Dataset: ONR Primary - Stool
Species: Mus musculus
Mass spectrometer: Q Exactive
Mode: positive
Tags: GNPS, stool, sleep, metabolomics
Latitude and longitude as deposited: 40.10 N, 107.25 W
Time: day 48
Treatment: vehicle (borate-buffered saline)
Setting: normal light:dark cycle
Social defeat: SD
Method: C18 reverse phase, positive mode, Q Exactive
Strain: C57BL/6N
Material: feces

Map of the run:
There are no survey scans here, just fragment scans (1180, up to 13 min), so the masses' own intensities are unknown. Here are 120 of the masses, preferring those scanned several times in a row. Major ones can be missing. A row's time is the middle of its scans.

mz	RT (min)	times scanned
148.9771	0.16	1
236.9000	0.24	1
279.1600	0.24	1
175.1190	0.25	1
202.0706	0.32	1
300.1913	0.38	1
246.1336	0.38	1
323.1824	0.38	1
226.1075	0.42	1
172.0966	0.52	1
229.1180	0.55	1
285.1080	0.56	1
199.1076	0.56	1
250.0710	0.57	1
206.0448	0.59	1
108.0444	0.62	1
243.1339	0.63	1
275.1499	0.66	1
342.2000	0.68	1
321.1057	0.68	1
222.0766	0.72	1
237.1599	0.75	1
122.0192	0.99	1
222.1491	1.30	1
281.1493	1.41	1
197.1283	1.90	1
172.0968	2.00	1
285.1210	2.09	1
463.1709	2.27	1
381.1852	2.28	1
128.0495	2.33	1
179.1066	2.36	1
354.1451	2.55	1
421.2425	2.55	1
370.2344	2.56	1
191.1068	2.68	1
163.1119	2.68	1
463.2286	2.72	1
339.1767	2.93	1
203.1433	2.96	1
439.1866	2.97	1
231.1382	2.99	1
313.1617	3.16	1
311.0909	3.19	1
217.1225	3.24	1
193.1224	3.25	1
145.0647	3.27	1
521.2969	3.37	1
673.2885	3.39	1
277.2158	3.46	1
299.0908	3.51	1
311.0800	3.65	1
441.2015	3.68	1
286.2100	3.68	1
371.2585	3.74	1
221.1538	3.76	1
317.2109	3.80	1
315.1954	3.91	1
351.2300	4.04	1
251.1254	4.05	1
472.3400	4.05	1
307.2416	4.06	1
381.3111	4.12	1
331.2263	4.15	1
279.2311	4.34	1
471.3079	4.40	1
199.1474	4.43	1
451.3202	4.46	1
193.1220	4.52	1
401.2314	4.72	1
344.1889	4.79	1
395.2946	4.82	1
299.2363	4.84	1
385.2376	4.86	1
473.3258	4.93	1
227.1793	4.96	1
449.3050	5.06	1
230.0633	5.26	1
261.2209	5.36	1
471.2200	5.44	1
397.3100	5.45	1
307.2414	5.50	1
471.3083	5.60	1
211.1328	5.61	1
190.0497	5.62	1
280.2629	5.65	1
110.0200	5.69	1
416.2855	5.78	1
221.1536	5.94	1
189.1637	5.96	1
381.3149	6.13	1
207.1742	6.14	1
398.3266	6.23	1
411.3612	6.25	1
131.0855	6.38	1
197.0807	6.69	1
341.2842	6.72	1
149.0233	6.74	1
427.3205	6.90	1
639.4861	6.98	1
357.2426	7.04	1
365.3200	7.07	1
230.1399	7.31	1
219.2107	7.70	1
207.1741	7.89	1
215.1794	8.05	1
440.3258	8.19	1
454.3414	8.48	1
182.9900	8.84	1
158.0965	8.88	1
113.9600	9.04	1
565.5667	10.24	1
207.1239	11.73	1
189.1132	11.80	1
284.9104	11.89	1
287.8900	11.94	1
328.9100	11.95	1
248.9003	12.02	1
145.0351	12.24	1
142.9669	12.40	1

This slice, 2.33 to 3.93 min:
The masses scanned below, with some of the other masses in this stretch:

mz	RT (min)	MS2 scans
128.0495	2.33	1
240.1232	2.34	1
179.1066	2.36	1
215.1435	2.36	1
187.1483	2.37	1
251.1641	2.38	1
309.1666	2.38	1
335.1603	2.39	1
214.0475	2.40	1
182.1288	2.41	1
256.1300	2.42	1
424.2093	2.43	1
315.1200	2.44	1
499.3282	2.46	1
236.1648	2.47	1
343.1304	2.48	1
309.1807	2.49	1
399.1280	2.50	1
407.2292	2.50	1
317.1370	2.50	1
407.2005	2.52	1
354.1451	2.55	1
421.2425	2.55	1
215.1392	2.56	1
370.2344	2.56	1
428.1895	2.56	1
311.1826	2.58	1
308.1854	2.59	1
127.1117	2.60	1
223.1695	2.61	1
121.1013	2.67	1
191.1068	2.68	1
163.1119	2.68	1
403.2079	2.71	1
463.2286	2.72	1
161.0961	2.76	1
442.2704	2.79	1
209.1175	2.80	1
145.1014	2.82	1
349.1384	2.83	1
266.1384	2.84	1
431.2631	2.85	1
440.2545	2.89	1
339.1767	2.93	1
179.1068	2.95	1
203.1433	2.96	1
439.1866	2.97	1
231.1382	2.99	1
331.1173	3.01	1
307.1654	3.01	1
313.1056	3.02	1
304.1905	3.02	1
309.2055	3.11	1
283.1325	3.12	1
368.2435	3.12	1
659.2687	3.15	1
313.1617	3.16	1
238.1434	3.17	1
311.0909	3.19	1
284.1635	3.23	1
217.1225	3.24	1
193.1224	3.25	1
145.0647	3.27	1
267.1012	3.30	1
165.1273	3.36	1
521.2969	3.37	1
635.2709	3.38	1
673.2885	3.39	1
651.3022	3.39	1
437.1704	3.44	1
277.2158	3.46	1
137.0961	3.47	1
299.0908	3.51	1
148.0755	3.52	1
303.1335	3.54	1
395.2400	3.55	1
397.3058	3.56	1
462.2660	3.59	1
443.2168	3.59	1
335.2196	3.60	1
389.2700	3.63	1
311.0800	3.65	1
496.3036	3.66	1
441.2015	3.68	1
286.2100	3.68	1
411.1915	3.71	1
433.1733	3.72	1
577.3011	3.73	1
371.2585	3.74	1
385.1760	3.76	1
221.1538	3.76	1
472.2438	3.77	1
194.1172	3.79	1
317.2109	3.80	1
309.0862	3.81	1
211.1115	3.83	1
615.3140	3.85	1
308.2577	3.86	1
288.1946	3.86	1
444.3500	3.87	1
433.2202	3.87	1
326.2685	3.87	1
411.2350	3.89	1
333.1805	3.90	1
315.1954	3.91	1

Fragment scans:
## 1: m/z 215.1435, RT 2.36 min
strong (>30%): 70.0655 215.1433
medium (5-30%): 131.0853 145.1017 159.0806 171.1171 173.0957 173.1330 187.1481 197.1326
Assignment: Precursor loses H2O to 197.1326, CO to 187.1481, C3H6 to 173.0957, C4H8 to 159.0806. By mass alone: 173.1330 C13H17+, 171.1171 C13H15+, 145.1017 C11H13+, 131.0853 C10H11+. Formula: undetermined. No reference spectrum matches.

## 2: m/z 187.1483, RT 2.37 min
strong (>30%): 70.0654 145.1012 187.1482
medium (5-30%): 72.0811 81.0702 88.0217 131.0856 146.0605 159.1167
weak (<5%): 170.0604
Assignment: Precursor loses C2H4 to 159.1167, C3H6 to 145.1012, C4H8 to 131.0856. By mass alone: 159.1167 C12H15+, 145.1012 C11H13+, 131.0856 C10H11+, 81.0702 C6H9+. Formula: undetermined. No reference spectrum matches.

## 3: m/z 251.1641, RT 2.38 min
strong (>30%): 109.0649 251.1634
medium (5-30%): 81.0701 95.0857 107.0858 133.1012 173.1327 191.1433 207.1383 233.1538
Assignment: Precursor loses H2O to 233.1538, C2H4O2 to 191.1433. By mass alone: 133.1012 C10H13+, 109.0649 C7H9O+, 107.0858 C8H11+, 95.0857 C7H11+, 81.0701 C6H9+. Formula: undetermined. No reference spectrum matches.

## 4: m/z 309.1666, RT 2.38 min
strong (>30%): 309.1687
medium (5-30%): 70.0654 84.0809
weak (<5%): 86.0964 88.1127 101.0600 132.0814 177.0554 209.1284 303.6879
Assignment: By mass alone: 101.0600 C5H9O2+, 88.1127 C5H14N+, 86.0964 C5H12N+, 84.0809 C5H10N+, 70.0654 C4H8N+. Formula: undetermined. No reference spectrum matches.

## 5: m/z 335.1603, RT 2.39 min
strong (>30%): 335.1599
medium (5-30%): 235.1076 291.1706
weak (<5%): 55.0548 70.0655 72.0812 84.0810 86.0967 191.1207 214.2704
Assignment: Precursor loses CO2 to 291.1706. Tentative composition C17H23N2O5+. A better scan would help confirm this.

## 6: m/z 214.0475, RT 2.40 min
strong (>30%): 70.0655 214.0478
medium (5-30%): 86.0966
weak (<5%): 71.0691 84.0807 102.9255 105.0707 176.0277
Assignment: Tentative composition C10H9NNaO3+. Another ion of the same compound would help confirm this.

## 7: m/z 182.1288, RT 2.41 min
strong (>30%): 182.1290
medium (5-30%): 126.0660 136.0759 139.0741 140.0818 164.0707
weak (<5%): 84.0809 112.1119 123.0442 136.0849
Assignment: Precursor loses C3H6 to 140.0818, C4H8 to 126.0660. Fragment formulas: 136.0759 C8H10NO+, 126.0660 C5H8N3O+. C9H16N3O+; most likely C9H15N3O as [M+H]+. No structure assigned.

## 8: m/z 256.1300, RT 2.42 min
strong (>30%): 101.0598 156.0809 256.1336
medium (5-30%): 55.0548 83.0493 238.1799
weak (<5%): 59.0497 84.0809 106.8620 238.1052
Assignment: Assigned ions: 156.0809 C11H10N+, 101.0598 C5H9O2+, 55.0548 C4H7+. Tentative composition C16H18NO2+.

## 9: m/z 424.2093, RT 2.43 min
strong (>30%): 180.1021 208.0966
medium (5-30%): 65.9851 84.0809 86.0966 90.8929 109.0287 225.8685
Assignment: By mass alone: 109.0287 C6H5O2+, 86.0966 C5H12N+, 84.0809 C5H10N+. Ranked ion formulas (unconfirmed): C18H35NO8P+ 0.35; C23H31NNaO5+ 0.10. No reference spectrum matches.

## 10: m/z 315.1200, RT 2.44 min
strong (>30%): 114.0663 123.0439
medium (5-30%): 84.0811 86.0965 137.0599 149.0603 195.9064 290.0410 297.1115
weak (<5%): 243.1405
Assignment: Ranked ion formulas (unconfirmed): C14H15N6O3+ 0.68. If right, neutral C14H14N6O3, [M+H]+. Under C14H15N6O3+: assigned product ions: 149.0603 C9H9O2+, 137.0599 C8H9O2+, 123.0439 C7H7O2+, 114.0663 C4H8N3O+, 84.0811 C5H10N+. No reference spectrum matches.

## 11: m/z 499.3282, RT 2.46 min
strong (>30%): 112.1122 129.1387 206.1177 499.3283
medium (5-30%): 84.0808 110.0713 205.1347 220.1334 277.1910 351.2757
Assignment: Assigned ions: 206.1177 C12H16NO2+, 129.1387 C7H17N2+, 112.1122 C7H14N+, 84.0808 C5H10N+. Tentatively O=C(CCc1ccccc1O)NCCCNCCCCNCCCNC(=O)CCc1ccccc1O or a related isomer (C28H42N4O4, [M+H]+). Likely class: Phenols.
Ranked candidates for C28H42N4O4 [M+H]+:
O=C(CCc1ccccc1O)NCCCNCCCCNCCCNC(=O)CCc1ccccc1O 0.17
NCCCNCCCCN(CCCNC(=O)CCc1ccc(O)cc1)C(=O)CCc1ccc(O)cc1 (in silico) 0.07
O=C(CCc1ccc(O)cc1)NCCCNCCCCNCCCNC(=O)CCc1ccc(O)cc1 0.04
none of these 0.72

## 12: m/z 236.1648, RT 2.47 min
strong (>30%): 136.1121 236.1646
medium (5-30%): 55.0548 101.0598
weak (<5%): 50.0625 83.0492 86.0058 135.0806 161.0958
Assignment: Assigned ions: 136.1121 C9H14N+, 101.0598 C5H9O2+. The ion is C14H22NO2+.

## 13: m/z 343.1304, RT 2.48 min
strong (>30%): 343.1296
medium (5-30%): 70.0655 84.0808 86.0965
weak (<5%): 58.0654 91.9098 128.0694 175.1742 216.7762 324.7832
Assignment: By mass alone: 86.0965 C5H12N+, 84.0808 C5H10N+, 70.0655 C4H8N+, 58.0654 C3H8N+. Formula: undetermined. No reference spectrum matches.

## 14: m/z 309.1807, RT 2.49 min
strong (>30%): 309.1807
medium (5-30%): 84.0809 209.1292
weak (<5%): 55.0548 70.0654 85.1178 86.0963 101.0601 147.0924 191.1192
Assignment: Assigned product ions: 209.1292 C11H17N2O2+, 84.0809 C5H10N+. Tentative composition C16H25N2O4+.

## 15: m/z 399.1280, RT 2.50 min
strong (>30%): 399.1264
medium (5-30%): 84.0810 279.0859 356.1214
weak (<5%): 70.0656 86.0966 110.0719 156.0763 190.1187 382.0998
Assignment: Fragment formulas: 356.1214 C16H19N3NaO5+, 110.0719 C5H8N3+, 86.0966 C5H12N+, 84.0810 C5H10N+. [M+Na]+ of C17H20N4O6; best candidate, uncertain: Riboflavin, Cc1cc2nc3c(=O)[nH]c(=O)nc-3n(CC(O)C(O)C(O)CO)c2cc1C. Likely class: Pteridines and derivatives.
Ranked candidates for C17H20N4O6 [M+Na]+:
Riboflavin, Cc1cc2nc3c(=O)[nH]c(=O)nc-3n(CC(O)C(O)C(O)CO)c2cc1C 0.64
Cc1cc2nc(-c3nnco3)c(=O)n(CC(O)C(O)C(O)CO)c2cc1C 0.11
Cc1cc(CC(O)C(O)C(O)CO)c2nc3[nH]c(=O)[nH]c(=O)c3nc2c1C 0.10
none of these 0.15

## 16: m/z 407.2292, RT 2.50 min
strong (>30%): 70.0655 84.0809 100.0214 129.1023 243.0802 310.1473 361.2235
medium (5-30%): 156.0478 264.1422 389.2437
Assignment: Precursor loses CH2O2 to 361.2235. Tentative composition C20H31N4O5+. A better scan would help confirm this.

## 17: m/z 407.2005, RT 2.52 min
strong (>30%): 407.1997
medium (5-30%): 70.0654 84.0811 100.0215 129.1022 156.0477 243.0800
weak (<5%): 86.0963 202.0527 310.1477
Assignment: By mass alone: 129.1022 C6H13N2O+, 86.0963 C5H12N+, 84.0811 C5H10N+, 70.0654 C4H8N+. Formula: undetermined. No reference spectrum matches.

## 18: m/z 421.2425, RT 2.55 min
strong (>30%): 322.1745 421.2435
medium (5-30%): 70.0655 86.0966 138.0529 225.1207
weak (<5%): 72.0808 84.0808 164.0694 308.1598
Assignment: C19H34N4NaO5+; most likely C19H34N4O5 as [M+Na]+. No structure assigned. Likely class: Polypeptides.
Ranked candidates for C19H34N4O5 [M+Na]+:
CCC(C)C(NC(=O)C(C)N)C(=O)N1CCCC1C(=O)NC(C(=O)O)C(C)C (in silico) 0.06
CCC(C)C(N)C(=O)NC(C)C(=O)N1CCCC1C(=O)NC(C(=O)O)C(C)C (in silico) 0.05
CC(C)CC(N)C(=O)NC(C)C(=O)N1CCCC1C(=O)NC(C(=O)O)C(C)C (in silico) 0.03
none of these 0.86

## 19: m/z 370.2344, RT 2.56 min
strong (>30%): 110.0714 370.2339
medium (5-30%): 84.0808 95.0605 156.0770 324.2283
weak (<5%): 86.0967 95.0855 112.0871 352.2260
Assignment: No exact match. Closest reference: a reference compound, CCCCCCCCCCCC(=O)NC(Cc1c[nH]cn1)C(=O)O ([M+H]+ 338.2438), shifted by +31.9898 (+O2). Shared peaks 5, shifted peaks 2. That gives C18H31N3O5 ([M+H]+). Suggests two more oxygens. The scaffold is a hypothesis.

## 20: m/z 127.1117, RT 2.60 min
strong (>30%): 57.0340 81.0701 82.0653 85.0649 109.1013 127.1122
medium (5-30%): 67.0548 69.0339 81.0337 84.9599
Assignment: The ion is C8H15O+.
Ranked candidates for C8H14O [M+H]+:
octenal, CCCCCC=CC=O 0.47
Oct-1-en-3-one, C=CC(=O)CCCCC 0.05
5-methylhept-2-enal, CCC(C)CC=CC=O 0.04
4-ethylhex-2-enal, CCC(C=CC=O)CC 0.03
none of these 0.41

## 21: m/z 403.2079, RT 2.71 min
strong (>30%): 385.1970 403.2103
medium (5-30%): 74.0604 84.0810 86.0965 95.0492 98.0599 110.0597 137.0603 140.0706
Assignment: Precursor loses H2O to 385.1970. Ranked ion formulas (unconfirmed): C18H31N2O8+ 0.68; C19H35N2O3S2+ 0.08. If right, neutral C18H30N2O8, [M+H]+. Under C18H31N2O8+: peaks explained: 385.1970 C18H29N2O7+, 140.0706 C7H10NO2+, 110.0597 C6H8NO+, 74.0604 C3H8NO+. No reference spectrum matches.

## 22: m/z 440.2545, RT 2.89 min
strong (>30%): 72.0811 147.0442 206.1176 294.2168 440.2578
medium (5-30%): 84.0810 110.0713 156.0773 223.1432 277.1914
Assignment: Fragment formulas: 294.2168 C16H28N3O2+, 206.1176 C12H16NO2+, 147.0442 C9H7O2+, 72.0811 C4H10N+. C25H34N3O4+; most likely C25H33N3O4 as [M+H]+. No structure assigned. Likely class: Cinnamic acids and derivatives.
Ranked candidates for C25H33N3O4 [M+H]+:
O=C(C=Cc1ccc(O)cc1)NCCCCNCCCNC(=O)CCc1ccc(O)cc1 (in silico) 0.10
NCCCCN(CCCNC(=O)CCc1ccc(O)cc1)C(=O)C=Cc1ccc(O)cc1 (in silico) 0.08
none of these 0.82

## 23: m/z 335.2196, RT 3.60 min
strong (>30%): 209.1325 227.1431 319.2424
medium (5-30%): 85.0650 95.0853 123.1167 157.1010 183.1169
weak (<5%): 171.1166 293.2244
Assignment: By mass alone: 157.1010 C12H13+, 123.1167 C9H15+, 95.0853 C7H11+, 85.0650 C5H9O+. Formula: undetermined. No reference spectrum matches.

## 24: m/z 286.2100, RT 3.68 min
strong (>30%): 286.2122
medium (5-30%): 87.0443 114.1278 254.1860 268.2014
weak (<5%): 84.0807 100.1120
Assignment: By mass alone: 114.1278 C7H16N+, 100.1120 C6H14N+, 84.0807 C5H10N+. Formula: undetermined. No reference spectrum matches.

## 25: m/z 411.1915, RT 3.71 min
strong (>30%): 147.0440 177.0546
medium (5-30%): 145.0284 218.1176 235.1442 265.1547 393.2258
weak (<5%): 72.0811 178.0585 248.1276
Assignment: Fragment formulas: 177.0546 C10H9O3+, 147.0440 C9H7O2+. [M+H]+ of C23H26N2O5, probably COc1cc(C=CC(=O)NCCCCNC(=O)C=Cc2ccc(O)cc2)ccc1O. Likely class: Cinnamic acids and derivatives.
Ranked candidates for C23H26N2O5 [M+H]+:
COc1cc(C=CC(=O)NCCCCNC(=O)C=Cc2ccc(O)cc2)ccc1O 0.71
Coumaroyl feruloylputrescine, COc1cc(C=CC(=O)N(CCCCN)C(=O)C=Cc2ccc(O)cc2)ccc1O 0.04
none of these 0.25

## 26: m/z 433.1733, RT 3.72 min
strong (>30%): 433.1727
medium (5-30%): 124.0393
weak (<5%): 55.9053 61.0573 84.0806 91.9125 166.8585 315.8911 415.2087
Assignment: Elutes with scan 25, and together they fit one molecule, C23H26N2O5, as [M+H]+ there and [M+Na]+ here. So this ion is probably C23H26N2NaO5+.

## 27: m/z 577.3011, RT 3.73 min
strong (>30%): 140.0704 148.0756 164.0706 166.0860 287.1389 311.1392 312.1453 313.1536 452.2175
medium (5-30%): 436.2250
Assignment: Fragments: 311.1392 C18H19N2O3+, 140.0704 C7H10NO2+. Tentative composition C32H41N4O6+.

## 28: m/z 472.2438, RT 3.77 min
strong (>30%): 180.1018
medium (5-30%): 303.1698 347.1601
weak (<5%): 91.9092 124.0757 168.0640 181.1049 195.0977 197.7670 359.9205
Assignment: Ranked ion formulas (unconfirmed): C25H34N3O6+ 0.43. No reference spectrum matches.

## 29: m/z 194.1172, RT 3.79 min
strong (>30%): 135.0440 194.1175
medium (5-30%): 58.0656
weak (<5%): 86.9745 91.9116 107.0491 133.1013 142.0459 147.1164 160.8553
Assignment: Precursor loses C3H9N to 135.0440. [M]+ of C11H16NO2; best candidate, uncertain: (4-carboxyphenyl)methyl-trimethylazanium, C[N+](C)(C)Cc1ccc(C(=O)O)cc1.
Ranked candidates for C11H16NO2 [M]+:
(4-carboxyphenyl)methyl-trimethylazanium, C[N+](C)(C)Cc1ccc(C(=O)O)cc1 0.57
(3-carboxyphenyl)methyl-trimethylazanium, C[N+](C)(C)Cc1cccc(C(=O)O)c1 0.06
none of these 0.37

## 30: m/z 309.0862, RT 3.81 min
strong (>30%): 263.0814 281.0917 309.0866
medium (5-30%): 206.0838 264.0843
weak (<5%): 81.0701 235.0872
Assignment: Precursor loses CO to 281.0917, CH2O2 to 263.0814. Fragments: 281.0917 C16H13N2O3+, 263.0814 C16H11N2O2+. [M+H]+ of C17H12N2O4, probably Flazin, O=C(O)c1cc2c([nH]c3ccccc32)c(-c2ccc(CO)o2)n1.
Ranked candidates for C17H12N2O4 [M+H]+:
Flazin, O=C(O)c1cc2c([nH]c3ccccc32)c(-c2ccc(CO)o2)n1 0.76
none of these 0.24

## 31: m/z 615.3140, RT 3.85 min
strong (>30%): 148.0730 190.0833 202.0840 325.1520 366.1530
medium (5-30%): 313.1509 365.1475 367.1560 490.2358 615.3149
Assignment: Assigned ions: 202.0840 C10H13NNaO2+, 148.0730 C7H11NNaO+. [M+Na]+ of C33H44N4O6; best candidate, uncertain: Urobilinogen, CCC1=C(C)C(Cc2[nH]c(Cc3[nH]c(CC4NC(=O)C(C)=C4CC)c(C)c3CCC(=O)O)c(CCC(=O)O)c2C)NC1=O. Likely class: Tetrapyrroles and derivatives.
Ranked candidates for C33H44N4O6 [M+Na]+:
Urobilinogen, CCC1=C(C)C(Cc2[nH]c(Cc3[nH]c(CC4NC(=O)C(C)=C4CC)c(C)c3CCC(=O)O)c(CCC(=O)O)c2C)NC1=O 0.68
CCC1=C(C)C(Cc2[nH]c(Cc3[nH]c(CC4NC(=O)C(CC)=C4C)c(C)c3CCC(=O)O)c(CCC(=O)O)c2C)NC1=O 0.08
none of these 0.24

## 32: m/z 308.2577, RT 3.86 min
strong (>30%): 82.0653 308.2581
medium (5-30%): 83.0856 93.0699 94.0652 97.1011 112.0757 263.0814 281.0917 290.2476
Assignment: Precursor loses H2O to 290.2476. The ion is C19H34NO2+. A better scan would help confirm this.
Ranked candidates for C19H33NO2 [M+H]+:
CCC=C(C)C(O)CC(C)C=C1CN2CCCC2C(C)(O)C1 0.13
3-methyl-4-tridecyl-1H-pyrrole-2-carboxylic acid, CCCCCCCCCCCCCc1c[nH]c(C(=O)O)c1C 0.07
COC(C(C)C(C)C(O)C1=CCC(C)C=C1)C1CCCN1C 0.06
none of these 0.74

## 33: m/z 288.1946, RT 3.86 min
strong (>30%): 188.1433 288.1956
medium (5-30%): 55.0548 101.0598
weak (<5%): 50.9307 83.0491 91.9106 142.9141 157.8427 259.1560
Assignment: Ranked ion formulas (unconfirmed): C18H26NO2+ 0.51. If right, neutral C18H25NO2, [M+H]+. Under C18H26NO2+: fragment formulas: 188.1433 C13H18N+, 101.0598 C5H9O2+, 83.0491 C5H7O+, 55.0548 C4H7+. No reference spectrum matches.

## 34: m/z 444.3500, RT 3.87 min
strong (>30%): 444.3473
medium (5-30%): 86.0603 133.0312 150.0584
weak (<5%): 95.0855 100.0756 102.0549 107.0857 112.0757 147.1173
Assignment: Ranked ion formulas (unconfirmed): C25H50NO3S+ 0.74. If right, neutral C25H49NO3S, [M+H]+. Under C25H50NO3S+: fragments: 150.0584 C5H12NO2S+, 86.0603 C4H8NO+. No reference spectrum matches.

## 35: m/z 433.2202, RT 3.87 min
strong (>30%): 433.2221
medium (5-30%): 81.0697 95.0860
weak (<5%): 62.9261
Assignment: Tentative composition C22H34NaO7+. A better scan would help confirm this.

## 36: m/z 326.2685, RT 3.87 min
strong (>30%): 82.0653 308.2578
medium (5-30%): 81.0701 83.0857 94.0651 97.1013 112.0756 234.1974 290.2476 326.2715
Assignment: Precursor loses H2O to 308.2578, 2 H2O to 290.2476. A weak lead: SPB 19:3;O3, C19H35NO3, [M+H]+.

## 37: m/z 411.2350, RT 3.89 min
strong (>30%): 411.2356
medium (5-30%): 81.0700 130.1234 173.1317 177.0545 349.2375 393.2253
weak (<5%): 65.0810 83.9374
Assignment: Precursor loses H2O to 393.2253. Tentative composition C20H36NaO7+.

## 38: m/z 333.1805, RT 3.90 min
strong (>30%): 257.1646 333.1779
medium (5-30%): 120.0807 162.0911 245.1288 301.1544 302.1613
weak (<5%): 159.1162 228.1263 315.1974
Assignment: Precursor loses CH4O to 301.1544. Assigned product ions: 301.1544 C17H21N2O3+, 257.1646 C16H21N2O+, 162.0911 C10H12NO+. C18H25N2O4+; most likely C18H24N2O4 as [M+H]+. No structure assigned.

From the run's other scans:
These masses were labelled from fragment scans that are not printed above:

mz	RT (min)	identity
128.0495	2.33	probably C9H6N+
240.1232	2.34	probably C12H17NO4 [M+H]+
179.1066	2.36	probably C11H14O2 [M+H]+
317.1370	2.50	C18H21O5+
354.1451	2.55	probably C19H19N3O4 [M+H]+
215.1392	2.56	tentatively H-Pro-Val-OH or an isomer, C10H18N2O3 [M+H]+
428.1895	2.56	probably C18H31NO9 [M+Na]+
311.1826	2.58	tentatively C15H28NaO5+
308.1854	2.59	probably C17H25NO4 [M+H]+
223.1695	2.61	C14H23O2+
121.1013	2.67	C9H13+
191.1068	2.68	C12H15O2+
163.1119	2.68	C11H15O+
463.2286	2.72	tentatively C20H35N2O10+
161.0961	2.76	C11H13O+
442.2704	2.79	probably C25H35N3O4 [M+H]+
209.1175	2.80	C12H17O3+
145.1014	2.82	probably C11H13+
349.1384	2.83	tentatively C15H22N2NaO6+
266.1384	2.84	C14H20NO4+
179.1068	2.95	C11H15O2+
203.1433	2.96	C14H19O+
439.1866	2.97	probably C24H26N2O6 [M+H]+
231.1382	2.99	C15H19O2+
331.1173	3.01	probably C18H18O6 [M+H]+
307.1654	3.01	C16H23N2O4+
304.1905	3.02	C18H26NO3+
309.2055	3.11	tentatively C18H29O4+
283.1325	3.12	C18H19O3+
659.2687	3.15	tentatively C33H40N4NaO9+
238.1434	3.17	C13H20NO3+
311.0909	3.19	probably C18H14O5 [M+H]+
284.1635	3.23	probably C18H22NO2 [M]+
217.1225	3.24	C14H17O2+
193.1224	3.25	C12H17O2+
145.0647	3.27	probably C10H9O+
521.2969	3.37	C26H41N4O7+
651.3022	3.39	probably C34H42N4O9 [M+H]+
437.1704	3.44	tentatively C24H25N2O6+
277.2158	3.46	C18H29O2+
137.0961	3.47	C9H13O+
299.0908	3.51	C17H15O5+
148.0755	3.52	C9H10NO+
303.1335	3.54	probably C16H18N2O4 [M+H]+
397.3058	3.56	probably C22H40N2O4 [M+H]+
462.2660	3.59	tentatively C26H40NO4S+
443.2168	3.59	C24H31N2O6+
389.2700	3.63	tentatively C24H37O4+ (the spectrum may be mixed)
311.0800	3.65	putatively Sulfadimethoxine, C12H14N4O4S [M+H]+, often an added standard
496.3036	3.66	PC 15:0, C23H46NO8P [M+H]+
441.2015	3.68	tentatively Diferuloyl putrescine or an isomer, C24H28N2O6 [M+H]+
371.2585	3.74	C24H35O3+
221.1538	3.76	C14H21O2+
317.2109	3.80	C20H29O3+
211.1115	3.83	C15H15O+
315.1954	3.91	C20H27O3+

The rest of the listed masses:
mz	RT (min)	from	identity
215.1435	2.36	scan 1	unknown
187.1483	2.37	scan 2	unknown
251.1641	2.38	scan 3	unknown
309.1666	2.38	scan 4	unknown
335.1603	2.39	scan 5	tentatively C17H23N2O5+
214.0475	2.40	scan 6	tentatively C10H9NNaO3+
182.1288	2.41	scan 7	probably C9H15N3O [M+H]+
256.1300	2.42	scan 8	tentatively C16H18NO2+
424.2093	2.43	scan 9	unknown
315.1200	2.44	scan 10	unknown
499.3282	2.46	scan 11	tentatively O=C(CCc1ccccc1O)NCCCNCCCCNCCCNC(=O)CCc1ccccc1O or an isomer, C28H42N4O4 [M+H]+
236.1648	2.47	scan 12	C14H22NO2+
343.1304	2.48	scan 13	unknown
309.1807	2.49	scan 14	tentatively C16H25N2O4+
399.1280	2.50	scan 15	tentatively Riboflavin, C17H20N4O6 [M+Na]+
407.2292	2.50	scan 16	tentatively C20H31N4O5+
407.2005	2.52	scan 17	unknown
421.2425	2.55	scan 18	probably C19H34N4O5 [M+Na]+
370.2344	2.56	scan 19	probably C18H31N3O5 [M+H]+
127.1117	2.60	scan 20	C8H15O+
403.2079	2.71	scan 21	unknown
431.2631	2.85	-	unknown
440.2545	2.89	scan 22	probably C25H33N3O4 [M+H]+
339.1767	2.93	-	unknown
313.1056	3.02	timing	probably [M+H-H2O]+ of the molecule that gives 331.1173 (C18H18O6)
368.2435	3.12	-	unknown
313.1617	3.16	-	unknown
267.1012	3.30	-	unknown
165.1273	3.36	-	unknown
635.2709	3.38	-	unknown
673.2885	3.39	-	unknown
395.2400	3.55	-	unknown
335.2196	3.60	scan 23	unknown
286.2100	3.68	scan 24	unknown
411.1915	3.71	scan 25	likely COc1cc(C=CC(=O)NCCCCNC(=O)C=Cc2ccc(O)cc2)ccc1O, C23H26N2O5 [M+H]+
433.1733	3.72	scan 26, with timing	probably [M+Na]+ of the molecule that gives 411.1915 (C23H26N2O5)
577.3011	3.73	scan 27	tentatively C32H41N4O6+
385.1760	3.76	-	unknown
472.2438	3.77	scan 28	unknown
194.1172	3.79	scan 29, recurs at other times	tentatively (4-carboxyphenyl)methyl-trimethylazanium, C11H16NO2 [M]+, usually a lab contaminant (perhaps background, or a peak's tail)
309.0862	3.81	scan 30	likely Flazin, C17H12N2O4 [M+H]+
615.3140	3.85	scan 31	tentatively Urobilinogen, C33H44N4O6 [M+Na]+
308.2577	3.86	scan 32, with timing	probably [M+H-H2O]+ of the molecule that gives 326.2685 (tentatively SPB 19:3;O3)
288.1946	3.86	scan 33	unknown
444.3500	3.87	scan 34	unknown
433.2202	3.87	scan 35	tentatively C22H34NaO7+
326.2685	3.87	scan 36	tentatively SPB 19:3;O3, C19H35NO3 [M+H]+
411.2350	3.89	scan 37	tentatively C20H36NaO7+
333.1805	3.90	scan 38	probably C18H24N2O4 [M+H]+

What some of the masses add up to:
- At 3.01 min, 2 masses probably come from one molecule, C18H18O6: 331.1173 [M+H]+ and 313.1056 [M+H-H2O]+.
- At 3.71 min, 2 masses probably come from one molecule, likely COc1cc(C=CC(=O)NCCCCNC(=O)C=Cc2ccc(O)cc2)ccc1O (C23H26N2O5): 411.1915 [M+H]+ and 433.1733 [M+Na]+.
- At 3.87 min, 2 masses probably come from one molecule, tentatively SPB 19:3;O3 (C19H35NO3): 326.2685 [M+H]+ and 308.2577 [M+H-H2O]+.